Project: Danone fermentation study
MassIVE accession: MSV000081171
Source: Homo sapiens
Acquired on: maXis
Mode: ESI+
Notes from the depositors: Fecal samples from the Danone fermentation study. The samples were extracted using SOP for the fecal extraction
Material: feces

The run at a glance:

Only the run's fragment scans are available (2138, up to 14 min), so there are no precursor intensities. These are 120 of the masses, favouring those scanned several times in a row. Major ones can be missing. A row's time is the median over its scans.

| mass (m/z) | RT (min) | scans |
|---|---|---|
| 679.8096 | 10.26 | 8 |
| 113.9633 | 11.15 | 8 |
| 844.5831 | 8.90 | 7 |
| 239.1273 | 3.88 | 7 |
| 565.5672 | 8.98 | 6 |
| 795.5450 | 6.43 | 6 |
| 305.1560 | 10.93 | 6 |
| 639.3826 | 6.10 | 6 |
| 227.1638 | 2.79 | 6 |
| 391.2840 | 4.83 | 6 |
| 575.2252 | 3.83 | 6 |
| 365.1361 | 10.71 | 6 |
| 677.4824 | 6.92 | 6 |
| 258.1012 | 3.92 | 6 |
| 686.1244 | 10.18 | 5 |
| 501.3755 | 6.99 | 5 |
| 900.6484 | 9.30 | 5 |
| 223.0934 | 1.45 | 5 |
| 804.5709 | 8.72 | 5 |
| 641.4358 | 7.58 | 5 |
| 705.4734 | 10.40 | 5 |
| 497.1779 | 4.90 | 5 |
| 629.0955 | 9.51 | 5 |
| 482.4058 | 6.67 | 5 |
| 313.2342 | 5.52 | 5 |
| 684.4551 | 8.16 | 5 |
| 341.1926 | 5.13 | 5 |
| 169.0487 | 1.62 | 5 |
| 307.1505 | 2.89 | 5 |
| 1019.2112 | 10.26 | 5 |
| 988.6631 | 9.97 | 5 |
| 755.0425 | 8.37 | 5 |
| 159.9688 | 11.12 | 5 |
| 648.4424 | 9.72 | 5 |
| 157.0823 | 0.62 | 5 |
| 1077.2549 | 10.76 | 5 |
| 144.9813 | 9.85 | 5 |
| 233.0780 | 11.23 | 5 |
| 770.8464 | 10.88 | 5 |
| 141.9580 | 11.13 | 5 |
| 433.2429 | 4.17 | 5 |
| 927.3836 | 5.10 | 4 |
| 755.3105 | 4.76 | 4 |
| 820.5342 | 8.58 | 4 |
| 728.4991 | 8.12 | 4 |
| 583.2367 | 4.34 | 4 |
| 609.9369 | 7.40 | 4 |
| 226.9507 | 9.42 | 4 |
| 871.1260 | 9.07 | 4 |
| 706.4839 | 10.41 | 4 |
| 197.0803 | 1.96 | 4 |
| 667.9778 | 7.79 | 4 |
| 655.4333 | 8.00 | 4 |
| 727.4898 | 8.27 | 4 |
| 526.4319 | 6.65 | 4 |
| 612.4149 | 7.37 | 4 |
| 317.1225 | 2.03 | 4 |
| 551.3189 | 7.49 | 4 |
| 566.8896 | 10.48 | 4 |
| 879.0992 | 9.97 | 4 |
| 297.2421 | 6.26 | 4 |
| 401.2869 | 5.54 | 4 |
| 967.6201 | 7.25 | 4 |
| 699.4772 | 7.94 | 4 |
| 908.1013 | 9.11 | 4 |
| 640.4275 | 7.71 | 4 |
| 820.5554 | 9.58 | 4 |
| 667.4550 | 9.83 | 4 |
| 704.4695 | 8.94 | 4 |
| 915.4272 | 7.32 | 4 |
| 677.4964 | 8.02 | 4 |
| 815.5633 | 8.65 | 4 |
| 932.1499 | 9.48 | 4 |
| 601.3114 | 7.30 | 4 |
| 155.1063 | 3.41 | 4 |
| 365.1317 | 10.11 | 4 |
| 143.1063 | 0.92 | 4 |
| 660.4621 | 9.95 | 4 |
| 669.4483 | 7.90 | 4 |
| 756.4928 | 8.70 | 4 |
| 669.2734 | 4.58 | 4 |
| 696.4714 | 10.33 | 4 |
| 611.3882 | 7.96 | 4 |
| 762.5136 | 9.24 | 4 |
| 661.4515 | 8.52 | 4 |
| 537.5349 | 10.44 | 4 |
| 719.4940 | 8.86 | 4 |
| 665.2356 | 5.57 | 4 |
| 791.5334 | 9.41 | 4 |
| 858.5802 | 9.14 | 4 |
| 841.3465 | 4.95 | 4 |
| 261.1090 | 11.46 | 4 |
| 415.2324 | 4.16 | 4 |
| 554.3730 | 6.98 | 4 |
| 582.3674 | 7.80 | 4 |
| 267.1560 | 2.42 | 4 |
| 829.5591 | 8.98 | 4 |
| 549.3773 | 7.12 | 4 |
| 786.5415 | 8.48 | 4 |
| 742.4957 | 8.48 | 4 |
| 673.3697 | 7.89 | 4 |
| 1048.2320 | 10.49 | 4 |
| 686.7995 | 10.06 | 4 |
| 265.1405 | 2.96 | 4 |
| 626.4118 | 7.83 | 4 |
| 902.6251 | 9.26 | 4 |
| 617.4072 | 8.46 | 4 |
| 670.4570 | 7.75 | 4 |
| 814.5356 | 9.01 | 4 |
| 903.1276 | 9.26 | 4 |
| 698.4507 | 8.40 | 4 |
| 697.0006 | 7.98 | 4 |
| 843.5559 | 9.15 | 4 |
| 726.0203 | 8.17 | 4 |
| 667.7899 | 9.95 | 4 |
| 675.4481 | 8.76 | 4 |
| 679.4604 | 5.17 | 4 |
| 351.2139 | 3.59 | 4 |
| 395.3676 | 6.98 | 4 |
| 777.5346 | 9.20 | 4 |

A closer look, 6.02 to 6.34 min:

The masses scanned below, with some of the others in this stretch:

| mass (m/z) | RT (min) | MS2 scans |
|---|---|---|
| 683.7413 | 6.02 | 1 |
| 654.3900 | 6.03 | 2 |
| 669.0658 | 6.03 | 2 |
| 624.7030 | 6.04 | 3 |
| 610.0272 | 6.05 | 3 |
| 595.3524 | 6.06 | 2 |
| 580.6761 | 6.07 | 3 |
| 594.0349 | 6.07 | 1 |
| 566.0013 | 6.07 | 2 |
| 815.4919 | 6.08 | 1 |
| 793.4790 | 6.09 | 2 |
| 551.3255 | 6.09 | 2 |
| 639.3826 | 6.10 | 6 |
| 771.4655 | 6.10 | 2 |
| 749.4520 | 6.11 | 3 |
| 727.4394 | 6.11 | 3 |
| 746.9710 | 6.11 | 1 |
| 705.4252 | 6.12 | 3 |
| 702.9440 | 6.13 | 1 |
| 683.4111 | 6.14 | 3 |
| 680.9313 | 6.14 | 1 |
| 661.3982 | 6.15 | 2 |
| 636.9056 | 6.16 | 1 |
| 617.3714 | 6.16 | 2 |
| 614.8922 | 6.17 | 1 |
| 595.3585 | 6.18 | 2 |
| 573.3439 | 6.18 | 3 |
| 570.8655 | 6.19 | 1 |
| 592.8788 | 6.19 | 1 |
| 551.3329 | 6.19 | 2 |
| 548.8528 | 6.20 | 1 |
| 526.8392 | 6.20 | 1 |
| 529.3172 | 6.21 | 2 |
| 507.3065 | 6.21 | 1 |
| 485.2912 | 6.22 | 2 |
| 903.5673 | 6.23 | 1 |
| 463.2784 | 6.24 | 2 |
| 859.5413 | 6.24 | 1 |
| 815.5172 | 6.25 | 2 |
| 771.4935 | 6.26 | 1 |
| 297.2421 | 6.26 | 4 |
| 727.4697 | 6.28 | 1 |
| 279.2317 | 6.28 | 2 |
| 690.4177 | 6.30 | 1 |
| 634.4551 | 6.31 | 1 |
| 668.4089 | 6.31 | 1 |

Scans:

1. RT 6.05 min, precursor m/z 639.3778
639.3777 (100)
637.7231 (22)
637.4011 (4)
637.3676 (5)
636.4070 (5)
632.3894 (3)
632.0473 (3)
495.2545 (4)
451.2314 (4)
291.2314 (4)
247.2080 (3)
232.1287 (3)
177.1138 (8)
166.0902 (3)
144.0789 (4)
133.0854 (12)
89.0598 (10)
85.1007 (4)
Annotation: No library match. Formula: undetermined. Fragments with one fitting formula: 89.0598 C4H9O2+, 85.1007 C6H13+. Possible markers: 89.0598 (polyethylene glycol unit).

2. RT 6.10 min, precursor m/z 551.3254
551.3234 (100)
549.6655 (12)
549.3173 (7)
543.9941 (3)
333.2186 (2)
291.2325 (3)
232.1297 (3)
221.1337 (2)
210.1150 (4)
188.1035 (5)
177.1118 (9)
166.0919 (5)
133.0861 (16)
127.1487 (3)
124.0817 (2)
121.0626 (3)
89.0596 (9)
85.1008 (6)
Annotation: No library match. Formula: undetermined. Fragments with one fitting formula: 133.0861 C6H13O3+, 127.1487 C9H19+, 89.0596 C4H9O2+, 85.1008 C6H13+. Possible markers: 133.0861 (polyethylene glycol unit), 89.0596 (polyethylene glycol unit).

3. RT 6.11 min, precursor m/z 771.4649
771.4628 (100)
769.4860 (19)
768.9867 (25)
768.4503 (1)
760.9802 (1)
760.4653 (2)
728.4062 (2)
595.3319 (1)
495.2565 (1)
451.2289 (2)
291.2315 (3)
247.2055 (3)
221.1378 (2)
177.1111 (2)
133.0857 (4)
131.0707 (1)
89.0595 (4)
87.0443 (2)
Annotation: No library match. Formula: undetermined. Fragments with one fitting formula: 131.0707 C6H11O3+, 89.0595 C4H9O2+, 87.0443 C4H7O2+. Possible markers: 89.0595 (polyethylene glycol unit).

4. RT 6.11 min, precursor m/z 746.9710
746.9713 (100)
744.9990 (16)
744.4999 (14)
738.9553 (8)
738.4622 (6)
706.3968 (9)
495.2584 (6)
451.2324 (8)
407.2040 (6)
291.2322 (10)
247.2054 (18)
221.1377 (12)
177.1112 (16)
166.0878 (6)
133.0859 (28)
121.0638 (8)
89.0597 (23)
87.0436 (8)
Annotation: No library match. Formula: undetermined. Fragments with one fitting formula: 133.0859 C6H13O3+, 89.0597 C4H9O2+, 87.0436 C4H7O2+. Possible markers: 133.0859 (polyethylene glycol unit), 89.0597 (polyethylene glycol unit).

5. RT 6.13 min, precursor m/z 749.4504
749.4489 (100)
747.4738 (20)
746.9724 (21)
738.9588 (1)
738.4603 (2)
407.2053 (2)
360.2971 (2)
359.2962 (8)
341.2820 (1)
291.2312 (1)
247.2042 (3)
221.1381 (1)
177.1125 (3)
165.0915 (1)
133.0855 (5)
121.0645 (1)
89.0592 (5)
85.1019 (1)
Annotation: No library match. Formula: undetermined. Fragments with one fitting formula: 165.0915 C10H13O2+, 89.0592 C4H9O2+, 85.1019 C6H13+. Possible markers: 89.0592 (polyethylene glycol unit).

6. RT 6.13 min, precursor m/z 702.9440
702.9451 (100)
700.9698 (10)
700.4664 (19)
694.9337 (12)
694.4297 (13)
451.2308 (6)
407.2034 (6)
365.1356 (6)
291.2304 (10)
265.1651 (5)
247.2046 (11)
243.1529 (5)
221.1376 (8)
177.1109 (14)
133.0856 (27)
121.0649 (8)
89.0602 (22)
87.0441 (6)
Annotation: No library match. Formula: undetermined. Fragments with one fitting formula: 121.0649 C8H9O+, 89.0602 C4H9O2+, 87.0441 C4H7O2+. Possible markers: 89.0602 (polyethylene glycol unit).

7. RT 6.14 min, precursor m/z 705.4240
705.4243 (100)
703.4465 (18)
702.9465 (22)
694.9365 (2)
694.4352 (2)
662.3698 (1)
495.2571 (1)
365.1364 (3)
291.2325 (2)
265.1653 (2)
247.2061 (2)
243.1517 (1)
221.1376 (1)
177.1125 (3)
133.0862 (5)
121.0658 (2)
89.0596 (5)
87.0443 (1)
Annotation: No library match. Formula: undetermined. Fragments with one fitting formula: 133.0862 C6H13O3+, 89.0596 C4H9O2+, 87.0443 C4H7O2+. Possible markers: 133.0862 (polyethylene glycol unit), 89.0596 (polyethylene glycol unit).

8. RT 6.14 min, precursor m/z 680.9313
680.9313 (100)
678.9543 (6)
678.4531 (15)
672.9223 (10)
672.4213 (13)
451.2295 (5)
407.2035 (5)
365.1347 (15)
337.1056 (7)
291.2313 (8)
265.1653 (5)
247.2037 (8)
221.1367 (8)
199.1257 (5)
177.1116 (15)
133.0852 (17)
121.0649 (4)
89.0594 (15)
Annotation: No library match. Formula: undetermined. Fragments with one fitting formula: 121.0649 C8H9O+, 89.0594 C4H9O2+. Possible markers: 89.0594 (polyethylene glycol unit).

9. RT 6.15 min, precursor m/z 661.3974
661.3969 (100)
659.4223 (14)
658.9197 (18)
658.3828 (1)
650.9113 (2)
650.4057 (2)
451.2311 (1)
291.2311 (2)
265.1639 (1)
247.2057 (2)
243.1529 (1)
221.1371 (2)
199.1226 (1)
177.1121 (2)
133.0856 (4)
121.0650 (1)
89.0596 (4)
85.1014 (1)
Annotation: Tentative composition C30H61O15+.

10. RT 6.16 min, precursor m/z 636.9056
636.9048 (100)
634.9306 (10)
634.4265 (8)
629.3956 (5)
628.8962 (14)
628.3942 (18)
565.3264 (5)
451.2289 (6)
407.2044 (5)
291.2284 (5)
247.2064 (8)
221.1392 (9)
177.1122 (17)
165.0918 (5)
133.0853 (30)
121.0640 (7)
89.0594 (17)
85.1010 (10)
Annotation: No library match. Formula: undetermined. Fragments with one fitting formula: 89.0594 C4H9O2+, 85.1010 C6H13+. Possible markers: 89.0594 (polyethylene glycol unit).

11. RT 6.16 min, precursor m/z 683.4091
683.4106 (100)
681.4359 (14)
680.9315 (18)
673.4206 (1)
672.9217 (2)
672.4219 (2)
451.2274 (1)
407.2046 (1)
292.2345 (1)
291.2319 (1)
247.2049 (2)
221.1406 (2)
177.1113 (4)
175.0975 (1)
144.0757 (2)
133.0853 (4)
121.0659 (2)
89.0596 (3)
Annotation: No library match. Formula: undetermined. Fragments with one fitting formula: 144.0757 C5H10N3O2+, 89.0596 C4H9O2+. Possible markers: 89.0596 (polyethylene glycol unit).

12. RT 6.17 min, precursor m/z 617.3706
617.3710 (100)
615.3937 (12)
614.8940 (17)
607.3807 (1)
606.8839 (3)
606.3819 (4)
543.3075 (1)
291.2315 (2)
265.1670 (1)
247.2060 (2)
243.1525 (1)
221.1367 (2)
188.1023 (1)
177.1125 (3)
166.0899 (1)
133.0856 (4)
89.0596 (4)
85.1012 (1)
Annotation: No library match. Formula: undetermined. Fragments with one fitting formula: 89.0596 C4H9O2+, 85.1012 C6H13+. Possible markers: 89.0596 (polyethylene glycol unit).

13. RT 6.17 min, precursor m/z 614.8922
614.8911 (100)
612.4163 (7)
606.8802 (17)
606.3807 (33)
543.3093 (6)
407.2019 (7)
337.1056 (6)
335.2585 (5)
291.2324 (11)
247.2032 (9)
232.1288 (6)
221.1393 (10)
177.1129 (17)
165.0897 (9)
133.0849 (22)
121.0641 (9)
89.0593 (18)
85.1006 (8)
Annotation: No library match. Formula: undetermined. Fragments with one fitting formula: 89.0593 C4H9O2+, 85.1006 C6H13+. Possible markers: 89.0593 (polyethylene glycol unit).

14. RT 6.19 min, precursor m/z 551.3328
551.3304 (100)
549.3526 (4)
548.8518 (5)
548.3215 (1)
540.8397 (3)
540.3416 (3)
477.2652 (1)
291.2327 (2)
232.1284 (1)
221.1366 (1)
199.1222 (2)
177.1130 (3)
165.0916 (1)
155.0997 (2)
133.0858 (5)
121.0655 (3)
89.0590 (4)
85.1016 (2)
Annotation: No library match. Formula: undetermined. Fragments with one fitting formula: 165.0916 C10H13O2+, 121.0655 C8H9O+, 89.0590 C4H9O2+, 85.1016 C6H13+. Possible markers: 89.0590 (polyethylene glycol unit).

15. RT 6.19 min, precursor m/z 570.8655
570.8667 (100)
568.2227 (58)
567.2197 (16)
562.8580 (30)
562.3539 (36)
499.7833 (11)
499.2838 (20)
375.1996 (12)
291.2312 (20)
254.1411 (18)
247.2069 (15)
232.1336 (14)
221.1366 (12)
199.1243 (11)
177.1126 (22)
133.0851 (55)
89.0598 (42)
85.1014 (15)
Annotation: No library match. Formula: undetermined. Fragments with one fitting formula: 89.0598 C4H9O2+, 85.1014 C6H13+. Possible markers: 89.0598 (polyethylene glycol unit).

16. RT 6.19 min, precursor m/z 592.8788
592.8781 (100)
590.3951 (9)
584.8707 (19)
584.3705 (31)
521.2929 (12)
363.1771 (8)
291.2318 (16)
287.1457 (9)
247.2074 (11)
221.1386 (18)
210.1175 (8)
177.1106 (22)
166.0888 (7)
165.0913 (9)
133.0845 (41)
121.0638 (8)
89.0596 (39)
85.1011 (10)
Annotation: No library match. Formula: undetermined. Fragments with one fitting formula: 89.0596 C4H9O2+, 85.1011 C6H13+. Possible markers: 89.0596 (polyethylene glycol unit).

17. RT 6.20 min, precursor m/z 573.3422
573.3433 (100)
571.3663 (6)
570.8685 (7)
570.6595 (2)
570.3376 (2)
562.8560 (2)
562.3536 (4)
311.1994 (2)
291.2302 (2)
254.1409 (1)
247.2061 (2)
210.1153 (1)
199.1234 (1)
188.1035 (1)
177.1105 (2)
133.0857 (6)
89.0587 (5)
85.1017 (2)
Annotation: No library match. Formula: undetermined. Fragments with one fitting formula: 89.0587 C4H9O2+, 85.1017 C6H13+. Possible markers: 89.0587 (polyethylene glycol unit).

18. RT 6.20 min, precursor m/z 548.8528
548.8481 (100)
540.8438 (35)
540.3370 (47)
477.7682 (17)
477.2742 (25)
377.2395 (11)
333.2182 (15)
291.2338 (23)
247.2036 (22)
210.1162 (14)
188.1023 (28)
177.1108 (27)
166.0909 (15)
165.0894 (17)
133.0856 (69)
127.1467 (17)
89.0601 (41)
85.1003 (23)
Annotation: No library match. Formula: undetermined. Fragments with one fitting formula: 89.0601 C4H9O2+, 85.1003 C6H13+. Possible markers: 89.0601 (polyethylene glycol unit).

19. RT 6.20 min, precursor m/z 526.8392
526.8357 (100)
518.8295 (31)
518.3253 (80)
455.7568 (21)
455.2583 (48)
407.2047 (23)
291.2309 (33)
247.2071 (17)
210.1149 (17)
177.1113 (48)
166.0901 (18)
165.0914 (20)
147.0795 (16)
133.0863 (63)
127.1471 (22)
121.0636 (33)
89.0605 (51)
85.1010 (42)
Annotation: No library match. Formula: undetermined. Fragments with one fitting formula: 165.0914 C10H13O2+, 133.0863 C6H13O3+, 127.1471 C9H19+, 89.0605 C4H9O2+, 85.1010 C6H13+. Possible markers: 133.0863 (polyethylene glycol unit), 89.0605 (polyethylene glycol unit).

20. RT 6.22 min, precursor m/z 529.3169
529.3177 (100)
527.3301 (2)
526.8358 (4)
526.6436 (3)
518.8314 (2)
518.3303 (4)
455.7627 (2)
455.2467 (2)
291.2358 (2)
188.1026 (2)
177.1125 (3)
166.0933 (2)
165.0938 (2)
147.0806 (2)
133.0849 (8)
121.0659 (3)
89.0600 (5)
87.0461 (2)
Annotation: Tentative composition C31H45O7+. This scan alone may not settle the call.

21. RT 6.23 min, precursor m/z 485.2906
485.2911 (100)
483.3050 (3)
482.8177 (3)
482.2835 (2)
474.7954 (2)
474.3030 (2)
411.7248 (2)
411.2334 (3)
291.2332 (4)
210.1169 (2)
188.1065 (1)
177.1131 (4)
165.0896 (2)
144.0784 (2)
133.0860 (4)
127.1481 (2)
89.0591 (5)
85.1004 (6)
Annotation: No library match. Formula: undetermined. Fragments with one fitting formula: 133.0860 C6H13O3+, 127.1481 C9H19+, 89.0591 C4H9O2+, 85.1004 C6H13+. Possible markers: 133.0860 (polyethylene glycol unit), 89.0591 (polyethylene glycol unit).

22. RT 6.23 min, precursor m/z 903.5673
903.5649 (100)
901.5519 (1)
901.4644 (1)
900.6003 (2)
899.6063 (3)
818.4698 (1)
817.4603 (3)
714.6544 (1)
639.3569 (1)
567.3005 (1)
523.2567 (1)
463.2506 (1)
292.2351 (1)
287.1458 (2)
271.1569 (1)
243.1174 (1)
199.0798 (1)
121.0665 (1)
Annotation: Tentative composition C45H84NaO16+. Another ion of the same compound would help confirm this.

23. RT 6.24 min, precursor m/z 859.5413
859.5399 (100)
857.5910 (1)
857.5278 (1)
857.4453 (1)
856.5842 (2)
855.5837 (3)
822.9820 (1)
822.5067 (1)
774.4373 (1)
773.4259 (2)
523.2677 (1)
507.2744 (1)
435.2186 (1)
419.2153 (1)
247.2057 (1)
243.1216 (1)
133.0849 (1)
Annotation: Tentative composition C43H80NaO15+. This scan alone may not settle the call.

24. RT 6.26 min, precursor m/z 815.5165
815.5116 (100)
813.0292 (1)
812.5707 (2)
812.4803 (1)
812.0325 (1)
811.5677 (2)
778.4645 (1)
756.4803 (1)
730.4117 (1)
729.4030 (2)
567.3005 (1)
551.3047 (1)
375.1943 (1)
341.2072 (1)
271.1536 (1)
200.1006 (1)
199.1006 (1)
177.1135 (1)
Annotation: Tentative composition C41H76NaO14+. Another ion of the same compound would help confirm this.

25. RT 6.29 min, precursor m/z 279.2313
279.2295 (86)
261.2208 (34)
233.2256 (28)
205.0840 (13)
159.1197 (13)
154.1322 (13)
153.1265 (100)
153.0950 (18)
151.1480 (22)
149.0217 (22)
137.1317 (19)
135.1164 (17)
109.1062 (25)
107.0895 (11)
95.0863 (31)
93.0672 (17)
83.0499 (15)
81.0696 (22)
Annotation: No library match. Ranked ion formulas (unconfirmed): C18H31O2+, score 0.90. Under C18H31O2+: assigned product ions: 261.2208 C18H29O+, 233.2256 C17H29+, 153.1265 C10H17O+, 151.1480 C11H19+, 137.1317 C10H17+, 135.1164 C10H15+, 95.0863 C7H11+, 83.0499 C5H7O+, 81.0696 C6H9+. Precursor loses H2O to 261.2208, CH2O2 to 233.2256.

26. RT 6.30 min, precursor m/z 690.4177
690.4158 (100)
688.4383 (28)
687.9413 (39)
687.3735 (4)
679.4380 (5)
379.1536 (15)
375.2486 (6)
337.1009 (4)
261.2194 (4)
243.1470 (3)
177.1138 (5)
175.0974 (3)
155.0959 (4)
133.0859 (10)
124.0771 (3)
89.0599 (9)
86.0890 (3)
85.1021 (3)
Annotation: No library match. Formula: undetermined. Fragments with one fitting formula: 133.0859 C6H13O3+, 89.0599 C4H9O2+. Possible markers: 133.0859 (polyethylene glycol unit), 89.0599 (polyethylene glycol unit).

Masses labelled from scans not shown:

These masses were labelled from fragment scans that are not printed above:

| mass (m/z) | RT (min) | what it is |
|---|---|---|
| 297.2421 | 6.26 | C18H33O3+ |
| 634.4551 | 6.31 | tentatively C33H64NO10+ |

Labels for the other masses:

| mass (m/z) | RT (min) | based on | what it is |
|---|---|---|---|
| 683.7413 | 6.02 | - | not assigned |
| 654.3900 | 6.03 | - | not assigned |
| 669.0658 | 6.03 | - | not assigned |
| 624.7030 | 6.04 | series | probably a PEG-type polymer or detergent, in a series 44.026 Da apart in neutral mass |
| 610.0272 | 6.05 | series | probably a PEG-type polymer or detergent, in a series 44.026 Da apart in neutral mass |
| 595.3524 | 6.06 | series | probably a PEG-type polymer or detergent, in a series 44.026 Da apart in neutral mass |
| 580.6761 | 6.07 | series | probably a PEG-type polymer or detergent, in a series 44.026 Da apart in neutral mass |
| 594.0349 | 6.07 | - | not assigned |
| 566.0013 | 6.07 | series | probably a PEG-type polymer or detergent, in a series 44.026 Da apart in neutral mass |
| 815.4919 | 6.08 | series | probably a PEG-type polymer or detergent, in a series 44.026 Da apart in neutral mass |
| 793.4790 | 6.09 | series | probably a PEG-type polymer or detergent, in a series 44.026 Da apart in neutral mass |
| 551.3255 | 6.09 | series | probably a PEG-type polymer or detergent, in a series 44.026 Da apart in neutral mass |
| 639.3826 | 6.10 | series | probably a PEG-type polymer or detergent, in a series 44.026 Da apart in neutral mass |
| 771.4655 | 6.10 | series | probably a PEG-type polymer or detergent, in a series 44.026 Da apart in neutral mass |
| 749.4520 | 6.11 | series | probably a PEG-type polymer or detergent, in a series 44.026 Da apart in neutral mass |
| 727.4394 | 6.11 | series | probably a PEG-type polymer or detergent, in a series 44.026 Da apart in neutral mass |
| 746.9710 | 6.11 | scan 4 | not assigned |
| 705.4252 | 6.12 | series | probably a PEG-type polymer or detergent, in a series 44.026 Da apart in neutral mass |
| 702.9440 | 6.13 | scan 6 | not assigned |
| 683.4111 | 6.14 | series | probably a PEG-type polymer or detergent, in a series 44.026 Da apart in neutral mass |
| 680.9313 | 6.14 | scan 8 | not assigned |
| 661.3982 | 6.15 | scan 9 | tentatively C30H61O15+, in a PEG-type series, so probably a contaminant |
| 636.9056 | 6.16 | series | probably a PEG-type polymer or detergent, in a series 44.026 Da apart in neutral mass |
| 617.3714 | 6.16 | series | probably a PEG-type polymer or detergent, in a series 44.026 Da apart in neutral mass |
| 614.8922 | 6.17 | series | probably a PEG-type polymer or detergent, in a series 44.026 Da apart in neutral mass |
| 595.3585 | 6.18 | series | probably a PEG-type polymer or detergent, in a series 44.026 Da apart in neutral mass |
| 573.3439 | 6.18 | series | probably a PEG-type polymer or detergent, in a series 44.026 Da apart in neutral mass |
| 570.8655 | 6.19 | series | probably a PEG-type polymer or detergent, in a series 44.026 Da apart in neutral mass |
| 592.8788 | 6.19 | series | probably a PEG-type polymer or detergent, in a series 44.026 Da apart in neutral mass |
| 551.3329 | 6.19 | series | probably a PEG-type polymer or detergent, in a series 44.026 Da apart in neutral mass |
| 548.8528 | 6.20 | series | probably a PEG-type polymer or detergent, in a series 44.026 Da apart in neutral mass |
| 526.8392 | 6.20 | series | probably a PEG-type polymer or detergent, in a series 44.026 Da apart in neutral mass |
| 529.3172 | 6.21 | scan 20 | tentatively C31H45O7+, in a PEG-type series, so probably a contaminant |
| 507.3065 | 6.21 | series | probably a PEG-type polymer or detergent, in a series 44.026 Da apart in neutral mass |
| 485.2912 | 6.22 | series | probably a PEG-type polymer or detergent, in a series 44.026 Da apart in neutral mass |
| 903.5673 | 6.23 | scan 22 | tentatively C45H84NaO16+, in a PEG-type series, so probably a contaminant |
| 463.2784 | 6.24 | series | probably a PEG-type polymer or detergent, in a series 44.026 Da apart in neutral mass |
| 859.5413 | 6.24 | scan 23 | tentatively C43H80NaO15+, in a PEG-type series, so probably a contaminant |
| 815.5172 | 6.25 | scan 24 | tentatively C41H76NaO14+, in a PEG-type series, so probably a contaminant |
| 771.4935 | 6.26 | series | probably a PEG-type polymer or detergent, in a series 44.026 Da apart in neutral mass |
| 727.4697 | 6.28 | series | probably a PEG-type polymer or detergent, in a series 44.026 Da apart in neutral mass |
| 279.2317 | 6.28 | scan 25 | not assigned |
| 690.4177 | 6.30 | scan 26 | not assigned |
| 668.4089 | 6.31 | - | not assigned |